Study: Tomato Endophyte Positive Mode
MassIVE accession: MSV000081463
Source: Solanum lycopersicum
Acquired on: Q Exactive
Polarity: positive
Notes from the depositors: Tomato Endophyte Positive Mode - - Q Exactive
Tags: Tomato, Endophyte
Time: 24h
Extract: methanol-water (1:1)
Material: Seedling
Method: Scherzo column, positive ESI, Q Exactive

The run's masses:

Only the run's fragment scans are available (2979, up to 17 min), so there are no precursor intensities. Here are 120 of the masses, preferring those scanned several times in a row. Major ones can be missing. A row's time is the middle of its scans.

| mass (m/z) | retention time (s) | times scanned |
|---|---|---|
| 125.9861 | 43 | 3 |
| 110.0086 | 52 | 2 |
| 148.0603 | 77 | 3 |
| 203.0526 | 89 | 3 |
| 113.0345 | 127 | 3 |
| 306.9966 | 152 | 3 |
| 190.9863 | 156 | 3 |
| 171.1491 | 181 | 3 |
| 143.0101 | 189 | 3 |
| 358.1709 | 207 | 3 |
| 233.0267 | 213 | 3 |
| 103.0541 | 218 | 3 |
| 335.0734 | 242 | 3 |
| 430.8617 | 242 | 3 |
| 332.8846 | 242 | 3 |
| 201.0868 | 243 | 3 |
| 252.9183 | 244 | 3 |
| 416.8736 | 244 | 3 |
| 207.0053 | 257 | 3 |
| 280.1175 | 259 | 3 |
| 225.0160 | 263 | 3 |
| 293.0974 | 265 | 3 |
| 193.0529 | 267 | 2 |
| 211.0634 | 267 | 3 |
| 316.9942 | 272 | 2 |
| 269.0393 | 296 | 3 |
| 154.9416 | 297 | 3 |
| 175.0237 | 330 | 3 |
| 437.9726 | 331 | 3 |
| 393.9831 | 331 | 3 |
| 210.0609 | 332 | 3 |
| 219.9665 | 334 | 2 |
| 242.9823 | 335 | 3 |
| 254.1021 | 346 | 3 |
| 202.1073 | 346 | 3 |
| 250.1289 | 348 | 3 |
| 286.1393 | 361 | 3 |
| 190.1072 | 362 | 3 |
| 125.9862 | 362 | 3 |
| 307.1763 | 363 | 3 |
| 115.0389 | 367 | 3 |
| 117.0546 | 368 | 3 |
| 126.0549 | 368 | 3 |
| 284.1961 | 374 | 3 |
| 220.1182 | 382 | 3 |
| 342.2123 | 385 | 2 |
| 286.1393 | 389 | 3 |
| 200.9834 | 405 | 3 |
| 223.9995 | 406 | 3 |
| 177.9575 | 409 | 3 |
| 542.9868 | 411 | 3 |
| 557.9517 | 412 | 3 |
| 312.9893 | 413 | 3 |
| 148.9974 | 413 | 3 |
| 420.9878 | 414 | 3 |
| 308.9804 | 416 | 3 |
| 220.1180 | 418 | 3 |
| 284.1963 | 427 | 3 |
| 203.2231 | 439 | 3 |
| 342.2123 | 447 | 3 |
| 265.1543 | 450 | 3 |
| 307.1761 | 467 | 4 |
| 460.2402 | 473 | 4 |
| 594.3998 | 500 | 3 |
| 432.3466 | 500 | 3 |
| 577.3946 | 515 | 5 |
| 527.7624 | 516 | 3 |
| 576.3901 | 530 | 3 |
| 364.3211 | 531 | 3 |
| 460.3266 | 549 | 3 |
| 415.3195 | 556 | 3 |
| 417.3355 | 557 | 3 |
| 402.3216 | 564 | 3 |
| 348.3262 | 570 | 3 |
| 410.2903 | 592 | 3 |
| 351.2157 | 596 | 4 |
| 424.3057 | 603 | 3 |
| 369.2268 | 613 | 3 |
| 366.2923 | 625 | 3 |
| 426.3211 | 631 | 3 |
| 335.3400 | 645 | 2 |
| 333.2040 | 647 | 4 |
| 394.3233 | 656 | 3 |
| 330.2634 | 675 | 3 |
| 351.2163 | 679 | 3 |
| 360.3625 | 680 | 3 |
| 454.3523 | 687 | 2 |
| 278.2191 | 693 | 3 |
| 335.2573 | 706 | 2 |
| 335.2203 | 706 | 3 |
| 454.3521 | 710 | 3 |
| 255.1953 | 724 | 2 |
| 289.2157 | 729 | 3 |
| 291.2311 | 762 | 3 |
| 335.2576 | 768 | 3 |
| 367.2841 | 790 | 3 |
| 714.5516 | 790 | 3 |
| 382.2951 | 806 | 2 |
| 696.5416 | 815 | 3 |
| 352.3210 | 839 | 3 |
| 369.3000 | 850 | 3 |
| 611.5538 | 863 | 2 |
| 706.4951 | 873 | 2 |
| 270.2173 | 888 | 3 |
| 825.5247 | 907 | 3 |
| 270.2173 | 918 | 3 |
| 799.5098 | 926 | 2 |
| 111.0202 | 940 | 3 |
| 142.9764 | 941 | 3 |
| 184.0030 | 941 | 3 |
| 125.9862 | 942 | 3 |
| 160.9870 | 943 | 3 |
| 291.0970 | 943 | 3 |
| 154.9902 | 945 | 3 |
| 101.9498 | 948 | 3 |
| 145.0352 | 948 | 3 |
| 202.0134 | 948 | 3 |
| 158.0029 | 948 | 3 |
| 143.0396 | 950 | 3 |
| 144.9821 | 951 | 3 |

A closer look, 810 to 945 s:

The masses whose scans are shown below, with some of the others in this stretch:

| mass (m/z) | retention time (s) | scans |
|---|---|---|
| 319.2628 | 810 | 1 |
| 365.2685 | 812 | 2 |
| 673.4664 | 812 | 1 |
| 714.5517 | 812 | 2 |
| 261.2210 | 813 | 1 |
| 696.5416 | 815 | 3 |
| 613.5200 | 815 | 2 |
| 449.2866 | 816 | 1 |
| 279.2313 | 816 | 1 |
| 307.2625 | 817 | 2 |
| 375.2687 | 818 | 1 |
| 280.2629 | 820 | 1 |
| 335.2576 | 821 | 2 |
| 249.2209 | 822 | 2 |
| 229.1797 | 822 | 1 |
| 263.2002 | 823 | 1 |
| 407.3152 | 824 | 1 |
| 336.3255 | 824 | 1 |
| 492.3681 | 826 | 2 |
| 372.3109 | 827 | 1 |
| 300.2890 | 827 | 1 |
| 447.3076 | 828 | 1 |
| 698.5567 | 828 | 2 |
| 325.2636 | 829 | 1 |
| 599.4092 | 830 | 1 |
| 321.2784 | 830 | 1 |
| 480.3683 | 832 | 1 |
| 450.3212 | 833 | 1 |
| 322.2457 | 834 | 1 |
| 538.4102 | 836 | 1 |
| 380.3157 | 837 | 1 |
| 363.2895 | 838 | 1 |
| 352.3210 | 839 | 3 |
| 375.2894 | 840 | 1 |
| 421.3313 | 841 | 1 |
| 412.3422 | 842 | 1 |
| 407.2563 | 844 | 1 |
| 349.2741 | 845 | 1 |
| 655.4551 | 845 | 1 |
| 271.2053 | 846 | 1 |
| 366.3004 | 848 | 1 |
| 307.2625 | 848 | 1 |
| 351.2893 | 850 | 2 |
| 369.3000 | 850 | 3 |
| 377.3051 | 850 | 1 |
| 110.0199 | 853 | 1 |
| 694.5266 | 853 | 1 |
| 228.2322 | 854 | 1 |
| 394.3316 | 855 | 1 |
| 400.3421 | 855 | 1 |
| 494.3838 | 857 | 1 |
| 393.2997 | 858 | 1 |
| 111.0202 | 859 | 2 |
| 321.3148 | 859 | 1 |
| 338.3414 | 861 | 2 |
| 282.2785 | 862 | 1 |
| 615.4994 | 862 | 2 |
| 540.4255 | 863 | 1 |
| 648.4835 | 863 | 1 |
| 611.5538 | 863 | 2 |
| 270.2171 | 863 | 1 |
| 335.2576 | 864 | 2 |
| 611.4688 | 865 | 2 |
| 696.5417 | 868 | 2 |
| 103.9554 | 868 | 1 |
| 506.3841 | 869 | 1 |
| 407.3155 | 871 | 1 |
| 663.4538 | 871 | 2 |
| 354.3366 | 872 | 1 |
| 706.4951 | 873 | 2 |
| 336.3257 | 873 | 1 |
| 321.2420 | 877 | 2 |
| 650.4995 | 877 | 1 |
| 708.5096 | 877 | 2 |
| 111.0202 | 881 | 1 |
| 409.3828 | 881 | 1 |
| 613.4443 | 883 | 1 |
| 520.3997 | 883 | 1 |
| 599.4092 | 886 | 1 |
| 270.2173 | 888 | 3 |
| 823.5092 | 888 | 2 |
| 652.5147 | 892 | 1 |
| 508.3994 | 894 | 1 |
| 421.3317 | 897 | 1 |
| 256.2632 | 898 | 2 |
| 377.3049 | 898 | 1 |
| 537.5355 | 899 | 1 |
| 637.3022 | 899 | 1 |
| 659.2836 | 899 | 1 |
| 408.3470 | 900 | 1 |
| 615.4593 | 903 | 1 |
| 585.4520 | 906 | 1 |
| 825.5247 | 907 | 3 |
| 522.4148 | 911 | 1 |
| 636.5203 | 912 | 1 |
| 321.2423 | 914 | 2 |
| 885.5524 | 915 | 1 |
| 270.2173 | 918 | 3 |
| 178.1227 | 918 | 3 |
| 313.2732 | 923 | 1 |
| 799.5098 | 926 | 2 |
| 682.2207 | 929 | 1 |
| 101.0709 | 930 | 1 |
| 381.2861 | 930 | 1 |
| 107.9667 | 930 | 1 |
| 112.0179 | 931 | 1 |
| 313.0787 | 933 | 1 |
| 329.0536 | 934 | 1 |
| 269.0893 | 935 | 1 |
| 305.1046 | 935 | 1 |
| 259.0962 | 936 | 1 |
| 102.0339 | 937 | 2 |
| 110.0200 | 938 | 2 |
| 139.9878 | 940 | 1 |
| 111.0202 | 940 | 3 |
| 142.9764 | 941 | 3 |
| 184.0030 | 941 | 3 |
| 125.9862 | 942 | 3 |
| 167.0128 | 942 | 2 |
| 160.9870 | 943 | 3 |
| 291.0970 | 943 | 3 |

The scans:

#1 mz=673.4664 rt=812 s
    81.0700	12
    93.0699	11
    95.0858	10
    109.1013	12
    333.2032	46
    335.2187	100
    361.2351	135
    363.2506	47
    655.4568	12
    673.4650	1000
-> Tentative composition C40H65O8+. This ion alone may not settle the call.

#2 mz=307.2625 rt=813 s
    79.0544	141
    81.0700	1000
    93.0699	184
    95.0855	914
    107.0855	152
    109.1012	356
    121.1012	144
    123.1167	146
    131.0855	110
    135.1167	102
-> Likely formula C20H34O2 ([M+H]+, ion C20H35O2+). Class: Fatty Acyls.
Fragment ions:
m/z 135.1167 C10H15+
m/z 131.0855 C10H11+
m/z 123.1167 C9H15+
m/z 121.1012 C9H13+
m/z 109.1012 C8H13+
m/z 107.0855 C8H11+
m/z 95.0855 C7H11+
m/z 93.0699 C7H9+
m/z 81.0700 C6H9+
m/z 79.0544 C6H7+

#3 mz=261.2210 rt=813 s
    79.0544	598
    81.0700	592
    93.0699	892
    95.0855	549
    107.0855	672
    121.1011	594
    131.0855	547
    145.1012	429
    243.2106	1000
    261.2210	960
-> A weak lead: FA 18:3, C18H30O2, [M+H-H2O]+.
Fragment ions:
m/z 261.2210 C18H29O+ precursor
m/z 243.2106 C18H27+
m/z 145.1012 C11H13+
m/z 131.0855 C10H11+
m/z 121.1011 C9H13+
m/z 107.0855 C8H11+
m/z 95.0855 C7H11+
m/z 93.0699 C7H9+
m/z 81.0700 C6H9+
m/z 79.0544 C6H7+

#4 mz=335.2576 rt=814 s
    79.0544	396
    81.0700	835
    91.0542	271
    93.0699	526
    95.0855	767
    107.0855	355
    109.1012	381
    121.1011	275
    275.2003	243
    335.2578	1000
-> A weak lead: MG 18:3, C21H36O4, [M+H-H2O]+.
Fragment ions:
m/z 335.2578 C21H35O3+ precursor
m/z 275.2003 C18H27O2+
m/z 121.1011 C9H13+
m/z 109.1012 C8H13+
m/z 107.0855 C8H11+
m/z 95.0855 C7H11+
m/z 93.0699 C7H9+
m/z 91.0542 C7H7+
m/z 81.0700 C6H9+
m/z 79.0544 C6H7+

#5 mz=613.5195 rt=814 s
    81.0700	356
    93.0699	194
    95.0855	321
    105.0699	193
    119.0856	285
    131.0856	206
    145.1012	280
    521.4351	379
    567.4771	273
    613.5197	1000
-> Comes out with scan 2, and together they fit one molecule, C20H34O2, as [M+H]+ there and [2M+H]+ here. The ion is then C40H69O4+.
Fragment ions:
m/z 613.5197 C40H69O4+ precursor
m/z 567.4771 C38H63O3+
m/z 145.1012 C11H13+
m/z 131.0856 C10H11+
m/z 119.0856 C9H11+
m/z 105.0699 C8H9+
m/z 95.0855 C7H11+
m/z 93.0699 C7H9+
m/z 81.0700 C6H9+

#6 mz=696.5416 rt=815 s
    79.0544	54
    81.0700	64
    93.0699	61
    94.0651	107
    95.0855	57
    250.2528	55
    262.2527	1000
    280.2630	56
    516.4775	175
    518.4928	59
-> A weak lead: HexCer 34:3;O2, C40H73NO8, [M+H]+.
Fragment ions:
m/z 518.4928 C34H64NO2+
m/z 516.4775 C34H62NO2+
m/z 280.2630 C18H34NO+
m/z 262.2527 C18H32N+
m/z 250.2528 C17H32N+
m/z 95.0855 C7H11+
m/z 94.0651 C6H8N+
m/z 93.0699 C7H9+
m/z 81.0700 C6H9+
m/z 79.0544 C6H7+

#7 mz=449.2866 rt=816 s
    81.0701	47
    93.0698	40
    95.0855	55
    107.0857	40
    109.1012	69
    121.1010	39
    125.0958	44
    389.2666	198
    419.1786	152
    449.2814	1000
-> Precursor loses C2H4O2 to 389.2666. Small ions: 121.1010 C9H13+, 109.1012 C8H13+, 107.0857 C8H11+, 95.0855 C7H11+, 93.0698 C7H9+, 81.0701 C6H9+. No formula scored well. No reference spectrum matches.

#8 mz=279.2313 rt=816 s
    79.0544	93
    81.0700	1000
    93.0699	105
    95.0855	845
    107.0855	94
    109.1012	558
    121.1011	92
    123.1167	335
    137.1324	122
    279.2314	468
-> Elutes with scan 3, and the two masses fit one molecule, C18H30O2, as [M+H-H2O]+ there and [M+H]+ here. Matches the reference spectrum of FA 18:3: C18H30O2, ion [M+H]+. Belongs to fatty acid.
Fragment ions:
m/z 279.2314 C18H31O2+ precursor
m/z 137.1324 C10H17+
m/z 123.1167 C9H15+
m/z 121.1011 C9H13+
m/z 109.1012 C8H13+
m/z 107.0855 C8H11+
m/z 95.0855 C7H11+
m/z 93.0699 C7H9+
m/z 81.0700 C6H9+
m/z 79.0544 C6H7+

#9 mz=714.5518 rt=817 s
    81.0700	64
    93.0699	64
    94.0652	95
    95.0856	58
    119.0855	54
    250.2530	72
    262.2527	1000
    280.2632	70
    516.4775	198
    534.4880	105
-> A weak lead: HexCer 34:2;O3, C40H75NO9, [M+H]+.
Fragment ions:
m/z 534.4880 C34H64NO3+
m/z 516.4775 C34H62NO2+
m/z 280.2632 C18H34NO+
m/z 262.2527 C18H32N+
m/z 250.2530 C17H32N+
m/z 119.0855 C9H11+
m/z 95.0856 C7H11+
m/z 94.0652 C6H8N+
m/z 93.0699 C7H9+
m/z 81.0700 C6H9+

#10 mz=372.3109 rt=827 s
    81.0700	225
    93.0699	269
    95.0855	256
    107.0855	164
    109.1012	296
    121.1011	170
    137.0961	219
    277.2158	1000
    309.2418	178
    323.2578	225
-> Tentative composition C21H42NO4+.
Fragment ions:
m/z 323.2578 C20H35O3+
m/z 309.2418 C19H33O3+
m/z 277.2158 C18H29O2+
m/z 137.0961 C9H13O+
m/z 121.1011 C9H13+
m/z 109.1012 C8H13+
m/z 107.0855 C8H11+
m/z 95.0855 C7H11+
m/z 93.0699 C7H9+
m/z 81.0700 C6H9+

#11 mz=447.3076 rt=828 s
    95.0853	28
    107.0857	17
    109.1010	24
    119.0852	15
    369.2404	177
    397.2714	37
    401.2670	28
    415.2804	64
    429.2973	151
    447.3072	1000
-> Likely formula C25H44O5 ([M+Na]+, ion C25H44NaO5+).
Fragment ions:
m/z 447.3072 C25H44NaO5+ precursor
m/z 429.2973 C25H42NaO4+
m/z 415.2804 C24H40NaO4+
m/z 401.2670 C23H38NaO4+
m/z 119.0852 C9H11+
m/z 109.1010 C8H13+
m/z 107.0857 C8H11+
m/z 95.0853 C7H11+

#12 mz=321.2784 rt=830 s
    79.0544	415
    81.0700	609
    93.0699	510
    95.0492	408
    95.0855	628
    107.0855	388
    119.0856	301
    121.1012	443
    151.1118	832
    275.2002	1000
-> Likely formula C21H36O2 ([M+H]+, ion C21H37O2+).
Fragment ions:
m/z 151.1118 C10H15O+
m/z 121.1012 C9H13+
m/z 119.0856 C9H11+
m/z 107.0855 C8H11+
m/z 95.0855 C7H11+
m/z 95.0492 C6H7O+
m/z 93.0699 C7H9+
m/z 81.0700 C6H9+
m/z 79.0544 C6H7+

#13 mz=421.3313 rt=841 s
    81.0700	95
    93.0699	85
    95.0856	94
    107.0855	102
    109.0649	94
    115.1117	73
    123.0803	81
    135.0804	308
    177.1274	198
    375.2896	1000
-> Tentative composition C26H45O4+. This ion alone may not settle the call.
Fragment ions:
m/z 375.2896 C24H39O3+
m/z 177.1274 C12H17O+
m/z 135.0804 C9H11O+
m/z 123.0803 C8H11O+
m/z 115.1117 C7H15O+
m/z 109.0649 C7H9O+
m/z 107.0855 C8H11+
m/z 95.0856 C7H11+
m/z 93.0699 C7H9+
m/z 81.0700 C6H9+

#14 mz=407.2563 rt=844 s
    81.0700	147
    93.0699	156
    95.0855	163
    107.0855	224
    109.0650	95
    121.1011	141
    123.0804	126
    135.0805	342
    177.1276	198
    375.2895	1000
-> Small ions: 135.0805 C9H11O+, 123.0804 C8H11O+, 121.1011 C9H13+, 109.0650 C7H9O+, 107.0855 C8H11+, 95.0855 C7H11+, 93.0699 C7H9+, 81.0700 C6H9+. No formula scored well. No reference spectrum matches.

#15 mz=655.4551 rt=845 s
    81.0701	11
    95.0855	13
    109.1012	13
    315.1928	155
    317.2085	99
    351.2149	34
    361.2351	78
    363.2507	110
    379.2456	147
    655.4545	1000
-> Tentative composition C38H64NaO7+.
Fragment ions:
m/z 655.4545 C38H64NaO7+ precursor
m/z 379.2456 C20H36NaO5+
m/z 363.2507 C20H36NaO4+
m/z 361.2351 C20H34NaO4+
m/z 317.2085 C18H30NaO3+
m/z 315.1928 C18H28NaO3+
m/z 109.1012 C8H13+
m/z 95.0855 C7H11+
m/z 81.0701 C6H9+

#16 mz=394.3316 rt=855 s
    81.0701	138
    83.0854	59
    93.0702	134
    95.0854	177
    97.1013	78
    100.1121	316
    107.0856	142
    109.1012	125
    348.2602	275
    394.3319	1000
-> Ion formula C24H44NO3+; adduct and structure open.
Fragment ions:
m/z 394.3319 C24H44NO3+ precursor
m/z 109.1012 C8H13+
m/z 107.0856 C8H11+
m/z 100.1121 C6H14N+
m/z 97.1013 C7H13+
m/z 95.0854 C7H11+
m/z 93.0702 C7H9+
m/z 83.0854 C6H11+
m/z 81.0701 C6H9+

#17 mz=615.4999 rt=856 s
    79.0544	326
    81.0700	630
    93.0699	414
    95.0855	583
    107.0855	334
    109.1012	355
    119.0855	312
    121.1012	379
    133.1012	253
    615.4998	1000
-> Likely formula C39H66O5 ([M+H]+, ion C39H67O5+). Class: Glycerolipids.
Fragment ions:
m/z 615.4998 C39H67O5+ precursor
m/z 133.1012 C10H13+
m/z 121.1012 C9H13+
m/z 119.0855 C9H11+
m/z 109.1012 C8H13+
m/z 107.0855 C8H11+
m/z 95.0855 C7H11+
m/z 93.0699 C7H9+
m/z 81.0700 C6H9+
m/z 79.0544 C6H7+

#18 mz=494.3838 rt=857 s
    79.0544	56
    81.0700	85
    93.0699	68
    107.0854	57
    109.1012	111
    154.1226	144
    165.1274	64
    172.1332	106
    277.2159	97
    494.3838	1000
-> Tentative composition C29H52NO5+.
Fragment ions:
m/z 494.3838 C29H52NO5+ precursor
m/z 277.2159 C18H29O2+
m/z 172.1332 C9H18NO2+
m/z 165.1274 C11H17O+
m/z 154.1226 C9H16NO+
m/z 109.1012 C8H13+
m/z 107.0854 C8H11+
m/z 93.0699 C7H9+
m/z 81.0700 C6H9+
m/z 79.0544 C6H7+

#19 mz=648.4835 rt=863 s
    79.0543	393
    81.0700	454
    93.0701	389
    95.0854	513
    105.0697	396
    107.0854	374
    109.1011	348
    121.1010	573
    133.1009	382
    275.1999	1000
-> Formula only (level 4): C38H65NO7, [M+H]+.
Fragment ions:
m/z 275.1999 C18H27O2+
m/z 133.1009 C10H13+
m/z 121.1010 C9H13+
m/z 109.1011 C8H13+
m/z 107.0854 C8H11+
m/z 105.0697 C8H9+
m/z 95.0854 C7H11+
m/z 93.0701 C7H9+
m/z 81.0700 C6H9+
m/z 79.0543 C6H7+

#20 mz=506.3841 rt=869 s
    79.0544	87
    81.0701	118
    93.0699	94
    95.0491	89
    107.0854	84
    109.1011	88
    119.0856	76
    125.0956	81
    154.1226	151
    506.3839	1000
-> Ion formula C30H52NO5+; adduct and structure open.
Fragment ions:
m/z 506.3839 C30H52NO5+ precursor
m/z 154.1226 C9H16NO+
m/z 125.0956 C8H13O+
m/z 119.0856 C9H11+
m/z 109.1011 C8H13+
m/z 107.0854 C8H11+
m/z 95.0491 C6H7O+
m/z 93.0699 C7H9+
m/z 81.0701 C6H9+
m/z 79.0544 C6H7+

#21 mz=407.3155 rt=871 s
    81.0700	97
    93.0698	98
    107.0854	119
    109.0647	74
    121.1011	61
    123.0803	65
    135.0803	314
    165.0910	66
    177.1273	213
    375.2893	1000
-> Ion formula C25H43O4+; adduct and structure open.
Fragment ions:
m/z 375.2893 C24H39O3+
m/z 177.1273 C12H17O+
m/z 165.0910 C10H13O2+
m/z 135.0803 C9H11O+
m/z 123.0803 C8H11O+
m/z 121.1011 C9H13+
m/z 109.0647 C7H9O+
m/z 107.0854 C8H11+
m/z 93.0698 C7H9+
m/z 81.0700 C6H9+

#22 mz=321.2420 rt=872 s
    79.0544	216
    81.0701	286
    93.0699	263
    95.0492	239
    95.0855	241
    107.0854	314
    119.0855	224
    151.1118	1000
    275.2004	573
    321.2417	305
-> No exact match. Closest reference: FA 18:3;O2 ([M+H-H2O]+ 293.2111), shifted by +28.0313 (+C2H4). (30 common, 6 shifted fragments) That gives C20H33O3+. Suggests C2H4 more (chain two carbons longer, or two methyls). The scaffold is a hypothesis.
Fragment ions:
m/z 321.2417 C20H33O3+ precursor
m/z 275.2004 C18H27O2+
m/z 151.1118 C10H15O+
m/z 119.0855 C9H11+
m/z 107.0854 C8H11+
m/z 95.0855 C7H11+
m/z 95.0492 C6H7O+
m/z 93.0699 C7H9+
m/z 81.0701 C6H9+
m/z 79.0544 C6H7+

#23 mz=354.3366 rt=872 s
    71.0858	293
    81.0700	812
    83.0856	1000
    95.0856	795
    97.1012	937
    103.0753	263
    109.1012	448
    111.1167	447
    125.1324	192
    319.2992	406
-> Ion formula C22H44NO2+; adduct and structure open.
Fragment ions:
m/z 319.2992 C22H39O+
m/z 125.1324 C9H17+
m/z 111.1167 C8H15+
m/z 109.1012 C8H13+
m/z 103.0753 C5H11O2+
m/z 97.1012 C7H13+
m/z 95.0856 C7H11+
m/z 83.0856 C6H11+
m/z 81.0700 C6H9+
m/z 71.0858 C5H11+

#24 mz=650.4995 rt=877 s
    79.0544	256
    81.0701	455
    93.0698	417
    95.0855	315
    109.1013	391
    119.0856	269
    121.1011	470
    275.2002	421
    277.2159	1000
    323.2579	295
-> Tentative composition C38H68NO7+.
Fragment ions:
m/z 323.2579 C20H35O3+
m/z 277.2159 C18H29O2+
m/z 275.2002 C18H27O2+
m/z 121.1011 C9H13+
m/z 119.0856 C9H11+
m/z 109.1013 C8H13+
m/z 95.0855 C7H11+
m/z 93.0698 C7H9+
m/z 81.0701 C6H9+
m/z 79.0544 C6H7+

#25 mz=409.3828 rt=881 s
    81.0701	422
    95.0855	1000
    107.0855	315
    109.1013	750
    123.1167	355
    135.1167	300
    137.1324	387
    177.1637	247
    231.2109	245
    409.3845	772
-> Ion formula C30H49+; adduct and structure open.
Fragment ions:
m/z 409.3845 C30H49+ precursor
m/z 231.2109 C17H27+
m/z 177.1637 C13H21+
m/z 137.1324 C10H17+
m/z 135.1167 C10H15+
m/z 123.1167 C9H15+
m/z 109.1013 C8H13+
m/z 107.0855 C8H11+
m/z 95.0855 C7H11+
m/z 81.0701 C6H9+

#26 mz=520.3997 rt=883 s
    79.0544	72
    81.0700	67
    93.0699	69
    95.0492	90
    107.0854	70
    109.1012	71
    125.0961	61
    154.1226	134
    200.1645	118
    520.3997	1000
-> Formula C31H53NO5 ([M+H]+), rings plus double bonds: 6. No structure assigned.
Fragment ions:
m/z 520.3997 C31H54NO5+ precursor
m/z 200.1645 C11H22NO2+
m/z 154.1226 C9H16NO+
m/z 125.0961 C8H13O+
m/z 109.1012 C8H13+
m/z 107.0854 C8H11+
m/z 95.0492 C6H7O+
m/z 93.0699 C7H9+
m/z 81.0700 C6H9+
m/z 79.0544 C6H7+

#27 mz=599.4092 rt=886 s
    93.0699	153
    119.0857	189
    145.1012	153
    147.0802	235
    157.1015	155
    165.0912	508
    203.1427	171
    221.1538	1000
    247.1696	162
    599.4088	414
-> Tentative composition C40H55O4+.
Fragment ions:
m/z 599.4088 C40H55O4+ precursor
m/z 247.1696 C16H23O2+
m/z 221.1538 C14H21O2+
m/z 203.1427 C14H19O+
m/z 165.0912 C10H13O2+
m/z 157.1015 C12H13+
m/z 147.0802 C10H11O+
m/z 145.1012 C11H13+
m/z 119.0857 C9H11+
m/z 93.0699 C7H9+

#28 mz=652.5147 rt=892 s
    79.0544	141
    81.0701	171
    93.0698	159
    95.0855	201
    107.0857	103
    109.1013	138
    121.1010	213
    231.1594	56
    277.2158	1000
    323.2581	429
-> Tentative formulas, best first: C38H70NO7+ 0.83. Assuming C38H70NO7+: assigned ions: 323.2581 C20H35O3+, 277.2158 C18H29O2+, 231.1594 C12H23O4+, 121.1010 C9H13+, 109.1013 C8H13+, 107.0857 C8H11+, 95.0855 C7H11+, 93.0698 C7H9+, 81.0701 C6H9+, 79.0544 C6H7+. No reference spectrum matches.

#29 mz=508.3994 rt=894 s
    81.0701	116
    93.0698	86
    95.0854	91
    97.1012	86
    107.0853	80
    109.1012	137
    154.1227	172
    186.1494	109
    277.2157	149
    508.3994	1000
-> Tentative composition C30H54NO5+.
Fragment ions:
m/z 508.3994 C30H54NO5+ precursor
m/z 277.2157 C18H29O2+
m/z 186.1494 C10H20NO2+
m/z 154.1227 C9H16NO+
m/z 109.1012 C8H13+
m/z 107.0853 C8H11+
m/z 97.1012 C7H13+
m/z 95.0854 C7H11+
m/z 93.0698 C7H9+
m/z 81.0701 C6H9+

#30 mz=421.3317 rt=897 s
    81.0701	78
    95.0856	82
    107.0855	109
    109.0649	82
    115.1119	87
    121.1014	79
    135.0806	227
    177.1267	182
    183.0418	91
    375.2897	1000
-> Likely formula C26H44O4 ([M+H]+, ion C26H45O4+). This scan alone may not settle the call.
Fragment ions:
m/z 375.2897 C24H39O3+
m/z 177.1267 C12H17O+
m/z 135.0806 C9H11O+
m/z 121.1014 C9H13+
m/z 115.1119 C7H15O+
m/z 109.0649 C7H9O+
m/z 107.0855 C8H11+
m/z 95.0856 C7H11+
m/z 81.0701 C6H9+
Chance of each structure for C26H44O4 [M+H]+:
Obeticholic acid, CCC1C(O)C2C3CCC(C(C)CCC(=O)O)C3(C)CCC2C2(C)CCC(O)CC12: 14%
ethyl 2,4-dimethoxy-6-pentadecylbenzoate, CCCCCCCCCCCCCCCc1cc(OC)cc(OC)c1C(=O)OCC: 4%
CCOC(=O)C(C1CCCCC1)C1(C(C(=O)OCC)C2CCCCC2)CCCCC1: 4%
none of these: 78%

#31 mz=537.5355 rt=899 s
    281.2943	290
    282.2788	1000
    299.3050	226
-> Likely N-[2-(hexadecanoylamino)ethyl]hexadecanamide, CCCCCCCCCCCCCCCC(=O)NCCNC(=O)CCCCCCCCCCCCCCC or a close isomer (C34H68N2O2, [M+H]+). Class: Fatty Acyls.
Fragment ions:
m/z 299.3050 C18H39N2O+
m/z 282.2788 C18H36NO+
m/z 281.2943 C18H37N2+

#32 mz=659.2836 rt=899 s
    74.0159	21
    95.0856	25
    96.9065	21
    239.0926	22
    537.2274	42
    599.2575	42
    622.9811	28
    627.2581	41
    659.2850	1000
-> Tentative composition C37H40N4NaO6+. Class: Tetrapyrroles and derivatives. This ion alone may not settle the call.
Fragment ions:
m/z 659.2850 C37H40N4NaO6+ precursor
m/z 627.2581 C36H36N4NaO5+
m/z 95.0856 C7H11+

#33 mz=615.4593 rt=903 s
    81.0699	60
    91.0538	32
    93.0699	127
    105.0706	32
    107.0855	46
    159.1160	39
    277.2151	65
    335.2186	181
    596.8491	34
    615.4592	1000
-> Tentative composition C36H64NaO6+.
Fragment ions:
m/z 615.4592 C36H64NaO6+ precursor
m/z 335.2186 C18H32NaO4+
m/z 159.1160 C12H15+
m/z 107.0855 C8H11+
m/z 105.0706 C8H9+
m/z 93.0699 C7H9+
m/z 91.0538 C7H7+
m/z 81.0699 C6H9+

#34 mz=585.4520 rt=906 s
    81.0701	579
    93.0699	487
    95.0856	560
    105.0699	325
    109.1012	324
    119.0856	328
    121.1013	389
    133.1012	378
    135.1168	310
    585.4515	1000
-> Tentative composition C37H61O5+.
Fragment ions:
m/z 585.4515 C37H61O5+ precursor
m/z 135.1168 C10H15+
m/z 133.1012 C10H13+
m/z 121.1013 C9H13+
m/z 119.0856 C9H11+
m/z 109.1012 C8H13+
m/z 105.0699 C8H9+
m/z 95.0856 C7H11+
m/z 93.0699 C7H9+
m/z 81.0701 C6H9+

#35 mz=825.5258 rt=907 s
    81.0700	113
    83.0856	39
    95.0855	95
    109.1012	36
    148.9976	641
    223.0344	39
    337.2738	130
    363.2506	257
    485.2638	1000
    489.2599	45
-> Small ions: 95.0855 C7H11+, 81.0700 C6H9+. No formula scored well. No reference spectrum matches.

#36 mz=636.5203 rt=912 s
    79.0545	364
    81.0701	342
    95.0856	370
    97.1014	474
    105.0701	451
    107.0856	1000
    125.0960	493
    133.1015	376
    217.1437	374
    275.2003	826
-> Tentative composition C38H70NO6+.
Fragment ions:
m/z 275.2003 C18H27O2+
m/z 217.1437 C11H21O4+
m/z 133.1015 C10H13+
m/z 125.0960 C8H13O+
m/z 107.0856 C8H11+
m/z 105.0701 C8H9+
m/z 97.1014 C7H13+
m/z 95.0856 C7H11+
m/z 81.0701 C6H9+
m/z 79.0545 C6H7+

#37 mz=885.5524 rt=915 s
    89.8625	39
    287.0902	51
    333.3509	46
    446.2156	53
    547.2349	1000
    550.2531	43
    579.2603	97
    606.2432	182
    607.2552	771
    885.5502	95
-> [M+H]+ of C55H72N4O6; a weak lead is Pheophytin-b, C=Cc1c(C)c2cc3nc(c4c5[nH]c(cc6nc(cc1[nH]2)C(C=O)=C6CC)c(C)c5C(=O)C4C(=O)OC)C(CCC(=O)OCC=C(C)CCCC(C)CCCC(C)CCCC(C)C)C3C or something close to it. Class: Tetrapyrroles and derivatives.
Fragment ions:
m/z 885.5502 C55H73N4O6+ precursor
m/z 607.2552 C35H35N4O6+
m/z 579.2603 C34H35N4O5+
m/z 547.2349 C33H31N4O4+
m/z 333.3509 C24H45+

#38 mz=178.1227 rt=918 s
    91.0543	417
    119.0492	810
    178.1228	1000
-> Ion formula C11H16NO+; adduct and structure open.
Fragment ions:
m/z 178.1228 C11H16NO+ precursor
m/z 119.0492 C8H7O+
m/z 91.0543 C7H7+
Chance of each structure for C11H16NO [M]+:
trimethyl(phenacyl)azanium, C[N+](C)(C)CC(=O)c1ccccc1: 28%
(2-formylphenyl)methyl-trimethylazanium, C[N+](C)(C)Cc1ccccc1C=O: 18%
[(E)-2-(4-hydroxyphenyl)ethenyl]-trimethylazanium, C[N+](C)(C)C=Cc1ccc(O)cc1: 13%
trimethyl-(4-methylbenzoyl)azanium, Cc1ccc(C(=O)[N+](C)(C)C)cc1: 5%
none of these: 36%

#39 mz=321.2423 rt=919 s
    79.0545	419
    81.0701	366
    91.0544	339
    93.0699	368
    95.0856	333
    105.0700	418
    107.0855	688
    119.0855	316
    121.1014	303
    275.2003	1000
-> A weak lead: FA 18:4;O ethyl ester, C20H32O3, [M+H]+.
Fragment ions:
m/z 275.2003 C18H27O2+
m/z 121.1014 C9H13+
m/z 119.0855 C9H11+
m/z 107.0855 C8H11+
m/z 105.0700 C8H9+
m/z 95.0856 C7H11+
m/z 93.0699 C7H9+
m/z 91.0544 C7H7+
m/z 81.0701 C6H9+
m/z 79.0545 C6H7+

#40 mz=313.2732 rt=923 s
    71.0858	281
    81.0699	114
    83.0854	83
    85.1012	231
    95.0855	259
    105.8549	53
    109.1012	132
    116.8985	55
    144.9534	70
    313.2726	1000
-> Likely the lipid MG 16:0 (C19H38O4, [M+H-H2O]+).
Fragment ions:
m/z 313.2726 C19H37O3+ precursor
m/z 109.1012 C8H13+
m/z 95.0855 C7H11+
m/z 85.1012 C6H13+
m/z 83.0854 C6H11+
m/z 81.0699 C6H9+
m/z 71.0858 C5H11+

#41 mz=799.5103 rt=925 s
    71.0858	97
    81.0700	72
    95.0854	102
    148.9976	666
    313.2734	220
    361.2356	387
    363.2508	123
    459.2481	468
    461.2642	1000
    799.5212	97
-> Small ions: 95.0854 C7H11+, 81.0700 C6H9+, 71.0858 C5H11+. No formula scored well. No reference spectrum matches.

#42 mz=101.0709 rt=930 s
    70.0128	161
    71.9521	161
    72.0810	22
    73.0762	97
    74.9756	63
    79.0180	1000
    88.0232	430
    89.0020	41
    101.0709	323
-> Tentative composition C4H9N2O+. The call may need more than this one scan. Some main peaks are unassigned, so the spectrum may be mixed.

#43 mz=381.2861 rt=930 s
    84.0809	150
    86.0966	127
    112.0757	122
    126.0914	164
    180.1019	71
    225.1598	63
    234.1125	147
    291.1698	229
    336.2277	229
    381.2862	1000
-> Precursor loses C2H7N to 336.2277. Small ions: 126.0914 C7H12NO+, 112.0757 C6H10NO+, 86.0966 C5H12N+, 84.0809 C5H10N+. Possible markers: 86.0966 (leucine or isoleucine immonium), 84.0809 (lysine or pipecolate immonium). Tentative formulas, best first: C20H37N4O3+ 0.14. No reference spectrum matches.

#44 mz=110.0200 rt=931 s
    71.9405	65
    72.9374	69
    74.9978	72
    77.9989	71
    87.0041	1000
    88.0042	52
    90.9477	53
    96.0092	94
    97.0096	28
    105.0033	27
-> Reads as inorganic or metal-containing ion.

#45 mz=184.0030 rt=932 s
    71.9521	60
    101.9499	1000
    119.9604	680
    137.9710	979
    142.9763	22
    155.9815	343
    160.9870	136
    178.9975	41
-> Reads as inorganic or metal-containing ion.

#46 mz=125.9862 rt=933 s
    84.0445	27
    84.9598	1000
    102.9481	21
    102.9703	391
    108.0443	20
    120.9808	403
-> Probably not a sample metabolite as such: calcium adduct ion, CaC3H4NO2+.

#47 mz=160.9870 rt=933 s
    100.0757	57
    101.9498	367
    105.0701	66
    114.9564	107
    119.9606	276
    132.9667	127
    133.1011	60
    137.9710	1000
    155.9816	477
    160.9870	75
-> Reads as inorganic or metal-containing ion.

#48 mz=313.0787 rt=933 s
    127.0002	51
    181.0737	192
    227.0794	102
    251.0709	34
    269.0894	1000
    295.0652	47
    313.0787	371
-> Likely Malonyltryptophan, O=C(O)CC(=O)NC(Cc1c[nH]c2ccccc12)C(=O)O or a close isomer (C14H14N2O5, [M+Na]+). Class: Carboxylic acids and derivatives.
Fragment ions:
m/z 313.0787 C14H14N2NaO5+ precursor
m/z 269.0894 C13H14N2NaO3+
m/z 227.0794 C11H12N2NaO2+
m/z 181.0737 C10H10N2Na+
m/z 127.0002 C3H4NaO4+
Chance of each structure for C14H14N2O5 [M+Na]+:
Malonyltryptophan, O=C(O)CC(=O)NC(Cc1c[nH]c2ccccc12)C(=O)O: 47%
none of these: 53%

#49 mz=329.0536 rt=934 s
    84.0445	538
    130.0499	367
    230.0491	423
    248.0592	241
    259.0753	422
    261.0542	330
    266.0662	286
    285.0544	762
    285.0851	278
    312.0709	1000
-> Appears at about the same time as scan 48, and together they fit one molecule, C14H14N2O5, as [M+Na]+ there and [M+K]+ here. The ion is then C14H14KN2O5+.

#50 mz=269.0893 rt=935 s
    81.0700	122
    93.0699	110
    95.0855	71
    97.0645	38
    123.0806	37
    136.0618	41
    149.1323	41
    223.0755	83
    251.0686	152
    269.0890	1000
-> Tentative composition C13H14N2NaO3+. May be an in-source fragment.
Fragment ions:
m/z 269.0890 C13H14N2NaO3+ precursor
m/z 123.0806 C8H11O+
m/z 97.0645 C6H9O+
m/z 95.0855 C7H11+
m/z 93.0699 C7H9+
m/z 81.0700 C6H9+

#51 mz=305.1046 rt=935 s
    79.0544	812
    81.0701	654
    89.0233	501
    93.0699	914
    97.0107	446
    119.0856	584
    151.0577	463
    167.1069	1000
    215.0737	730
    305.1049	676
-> Tentative formulas, best first: C13H21O6S+ 0.81. The first would be C13H20O6S as [M+H]+. Assuming C13H21O6S+: peaks explained: 215.0737 C10H15O3S+, 167.1069 C10H15O2+, 151.0577 C9H11S+, 119.0856 C9H11+, 97.0107 C5H5S+, 93.0699 C7H9+, 89.0233 C3H5O3+, 81.0701 C6H9+, 79.0544 C6H7+. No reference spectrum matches.

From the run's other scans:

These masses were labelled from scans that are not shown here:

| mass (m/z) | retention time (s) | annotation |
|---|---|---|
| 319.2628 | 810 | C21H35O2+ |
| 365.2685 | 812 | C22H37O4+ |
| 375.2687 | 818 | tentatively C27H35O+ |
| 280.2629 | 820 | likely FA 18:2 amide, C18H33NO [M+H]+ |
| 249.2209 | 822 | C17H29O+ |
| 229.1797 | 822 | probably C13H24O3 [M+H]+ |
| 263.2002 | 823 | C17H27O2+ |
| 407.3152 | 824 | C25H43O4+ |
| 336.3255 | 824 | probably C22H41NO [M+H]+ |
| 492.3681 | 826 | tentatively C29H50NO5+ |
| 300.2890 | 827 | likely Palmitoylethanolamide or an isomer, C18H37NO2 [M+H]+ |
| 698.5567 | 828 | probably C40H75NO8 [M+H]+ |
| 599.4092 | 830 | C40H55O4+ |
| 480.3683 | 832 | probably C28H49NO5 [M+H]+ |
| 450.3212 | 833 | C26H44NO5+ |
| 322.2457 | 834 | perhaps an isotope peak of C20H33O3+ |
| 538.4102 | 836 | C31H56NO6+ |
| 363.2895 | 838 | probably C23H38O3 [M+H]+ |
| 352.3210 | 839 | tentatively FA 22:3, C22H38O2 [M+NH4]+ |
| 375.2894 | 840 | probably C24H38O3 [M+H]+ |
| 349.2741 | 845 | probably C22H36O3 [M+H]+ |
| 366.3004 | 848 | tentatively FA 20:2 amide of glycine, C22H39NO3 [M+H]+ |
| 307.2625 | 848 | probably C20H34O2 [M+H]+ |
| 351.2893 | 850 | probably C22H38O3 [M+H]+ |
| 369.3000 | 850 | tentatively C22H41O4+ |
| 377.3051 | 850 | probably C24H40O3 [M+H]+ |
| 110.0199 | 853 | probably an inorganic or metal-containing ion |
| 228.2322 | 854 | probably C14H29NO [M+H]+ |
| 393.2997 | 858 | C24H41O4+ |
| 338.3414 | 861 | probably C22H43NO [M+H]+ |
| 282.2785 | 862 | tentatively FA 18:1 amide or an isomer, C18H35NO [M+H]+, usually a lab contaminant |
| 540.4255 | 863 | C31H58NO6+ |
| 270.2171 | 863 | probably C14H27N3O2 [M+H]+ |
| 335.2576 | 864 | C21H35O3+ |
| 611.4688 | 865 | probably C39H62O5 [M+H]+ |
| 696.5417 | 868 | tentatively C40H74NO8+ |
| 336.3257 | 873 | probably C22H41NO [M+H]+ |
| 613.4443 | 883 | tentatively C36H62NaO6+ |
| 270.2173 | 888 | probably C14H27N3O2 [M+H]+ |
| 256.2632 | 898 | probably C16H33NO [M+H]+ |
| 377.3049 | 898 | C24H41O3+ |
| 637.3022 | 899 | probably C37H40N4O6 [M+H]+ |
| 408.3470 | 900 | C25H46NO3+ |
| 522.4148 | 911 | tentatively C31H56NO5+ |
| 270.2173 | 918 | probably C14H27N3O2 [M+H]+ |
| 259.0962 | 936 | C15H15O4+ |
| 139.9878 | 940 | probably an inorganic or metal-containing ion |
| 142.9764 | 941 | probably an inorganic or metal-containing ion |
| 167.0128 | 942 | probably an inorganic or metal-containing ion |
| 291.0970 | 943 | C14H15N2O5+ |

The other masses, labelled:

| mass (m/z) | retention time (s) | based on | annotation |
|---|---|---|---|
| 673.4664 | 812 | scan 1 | tentatively C40H65O8+ |
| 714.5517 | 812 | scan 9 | tentatively HexCer 34:2;O3, C40H75NO9 [M+H]+ |
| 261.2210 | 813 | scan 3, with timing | probably [M+H-H2O]+ of the molecule that gives 279.2313 (putatively FA 18:3) |
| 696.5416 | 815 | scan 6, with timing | tentatively HexCer 34:3;O2, C40H73NO8 [M+H]+, though it may just be [M+H-H2O]+ of the molecule that gives 714.5517 (tentatively HexCer 34:2;O3) |
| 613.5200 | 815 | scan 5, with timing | probably [2M+H]+ of the molecule that gives 307.2625 (C20H34O2) |
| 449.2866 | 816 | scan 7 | unassigned |
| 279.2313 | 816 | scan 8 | putatively FA 18:3, C18H30O2 [M+H]+ |
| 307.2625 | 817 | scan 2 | probably C20H34O2 [M+H]+ |
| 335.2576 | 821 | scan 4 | tentatively MG 18:3, C21H36O4 [M+H-H2O]+ |
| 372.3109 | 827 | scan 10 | tentatively C21H42NO4+ |
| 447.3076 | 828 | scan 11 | probably C25H44O5 [M+Na]+ |
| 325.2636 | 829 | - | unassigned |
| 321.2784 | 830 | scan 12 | probably C21H36O2 [M+H]+ |
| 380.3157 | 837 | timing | probably [M+NH4]+ of the molecule that gives 363.2895 (C23H38O3) |
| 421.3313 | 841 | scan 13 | tentatively C26H45O4+ |
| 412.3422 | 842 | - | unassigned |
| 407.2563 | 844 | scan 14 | unassigned |
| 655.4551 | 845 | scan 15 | tentatively C38H64NaO7+ |
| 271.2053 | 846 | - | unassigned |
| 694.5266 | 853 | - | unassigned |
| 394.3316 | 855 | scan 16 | C24H44NO3+ |
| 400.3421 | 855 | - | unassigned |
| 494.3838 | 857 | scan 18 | tentatively C29H52NO5+ |
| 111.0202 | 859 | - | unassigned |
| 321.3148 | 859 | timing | probably [M+H-NH3]+ of the molecule that gives 338.3414 (C22H43NO) |
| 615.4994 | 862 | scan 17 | probably C39H66O5 [M+H]+ |
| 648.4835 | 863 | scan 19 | probably C38H65NO7 [M+H]+ |
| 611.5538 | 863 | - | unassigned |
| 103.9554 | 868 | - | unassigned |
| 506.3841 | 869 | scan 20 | C30H52NO5+ |
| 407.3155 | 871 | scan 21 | C25H43O4+ |
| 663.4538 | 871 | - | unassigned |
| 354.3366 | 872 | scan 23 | C22H44NO2+ |
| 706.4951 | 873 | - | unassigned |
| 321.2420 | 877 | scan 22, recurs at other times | C20H33O3+ (perhaps background, or a peak's tail) |
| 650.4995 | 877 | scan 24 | tentatively C38H68NO7+ |
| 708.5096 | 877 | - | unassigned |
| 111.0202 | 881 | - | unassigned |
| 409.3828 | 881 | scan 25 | C30H49+ |
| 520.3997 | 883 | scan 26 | probably C31H53NO5 [M+H]+ |
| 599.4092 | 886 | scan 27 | tentatively C40H55O4+ |
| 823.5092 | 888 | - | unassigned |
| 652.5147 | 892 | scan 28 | unassigned |
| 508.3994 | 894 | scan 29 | tentatively C30H54NO5+ |
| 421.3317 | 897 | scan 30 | probably C26H44O4 [M+H]+ |
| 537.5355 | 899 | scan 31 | likely N-[2-(hexadecanoylamino)ethyl]hexadecanamide or an isomer, C34H68N2O2 [M+H]+, usually a lab contaminant |
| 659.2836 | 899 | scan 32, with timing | probably [M+Na]+ of the molecule that gives 637.3022 (C37H40N4O6) |
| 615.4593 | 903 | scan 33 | tentatively C36H64NaO6+ |
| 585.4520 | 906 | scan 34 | tentatively C37H61O5+ |
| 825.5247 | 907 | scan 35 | unassigned |
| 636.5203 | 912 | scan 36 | tentatively C38H70NO6+ |
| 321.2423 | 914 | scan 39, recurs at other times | tentatively FA 18:4;O ethyl ester, C20H32O3 [M+H]+ (perhaps background, or a peak's tail) |
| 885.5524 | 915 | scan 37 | tentatively Pheophytin-b or an isomer, C55H72N4O6 [M+H]+ |
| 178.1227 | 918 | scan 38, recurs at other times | C11H16NO+ (perhaps background, or a peak's tail) |
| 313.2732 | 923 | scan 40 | likely MG 16:0, C19H38O4 [M+H-H2O]+ |
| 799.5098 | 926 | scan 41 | unassigned |
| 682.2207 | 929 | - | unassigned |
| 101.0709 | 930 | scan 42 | tentatively C4H9N2O+ (the spectrum may be mixed) |
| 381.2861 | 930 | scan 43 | unassigned |
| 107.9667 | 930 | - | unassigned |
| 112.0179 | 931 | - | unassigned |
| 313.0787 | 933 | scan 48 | likely Malonyltryptophan or an isomer, C14H14N2O5 [M+Na]+ |
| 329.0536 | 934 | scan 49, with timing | probably [M+K]+ of the molecule that gives 313.0787 (likely Malonyltryptophan or an isomer) |
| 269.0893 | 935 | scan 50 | tentatively C13H14N2NaO3+ |
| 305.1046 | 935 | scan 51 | unassigned |
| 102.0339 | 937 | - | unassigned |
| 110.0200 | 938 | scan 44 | probably an inorganic or metal-containing ion |
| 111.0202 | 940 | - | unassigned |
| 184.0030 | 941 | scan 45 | probably an inorganic or metal-containing ion |
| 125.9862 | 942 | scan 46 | probably a calcium adduct ion |
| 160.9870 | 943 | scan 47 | probably an inorganic or metal-containing ion |

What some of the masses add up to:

- At 816 s, 2 masses probably come from one molecule, putatively FA 18:3 (C18H30O2): 279.2313 [M+H]+ and 261.2210 [M+H-H2O]+.
- At 817 s, 2 masses probably come from one molecule, C20H34O2: 307.2625 [M+H]+ and 613.5200 [2M+H]+.
- At 838 s, 2 masses probably come from one molecule, C23H38O3: 363.2895 [M+H]+ and 380.3157 [M+NH4]+.
- At 861 s, 2 masses probably come from one molecule, C22H43NO: 338.3414 [M+H]+ and 321.3148 [M+H-NH3]+.
- At 899 s, 2 masses probably come from one molecule, C37H40N4O6: 637.3022 [M+H]+ and 659.2836 [M+Na]+.
- At 933 s, 2 masses probably come from one molecule, likely Malonyltryptophan or an isomer (C14H14N2O5): 313.0787 [M+Na]+ and 329.0536 [M+K]+.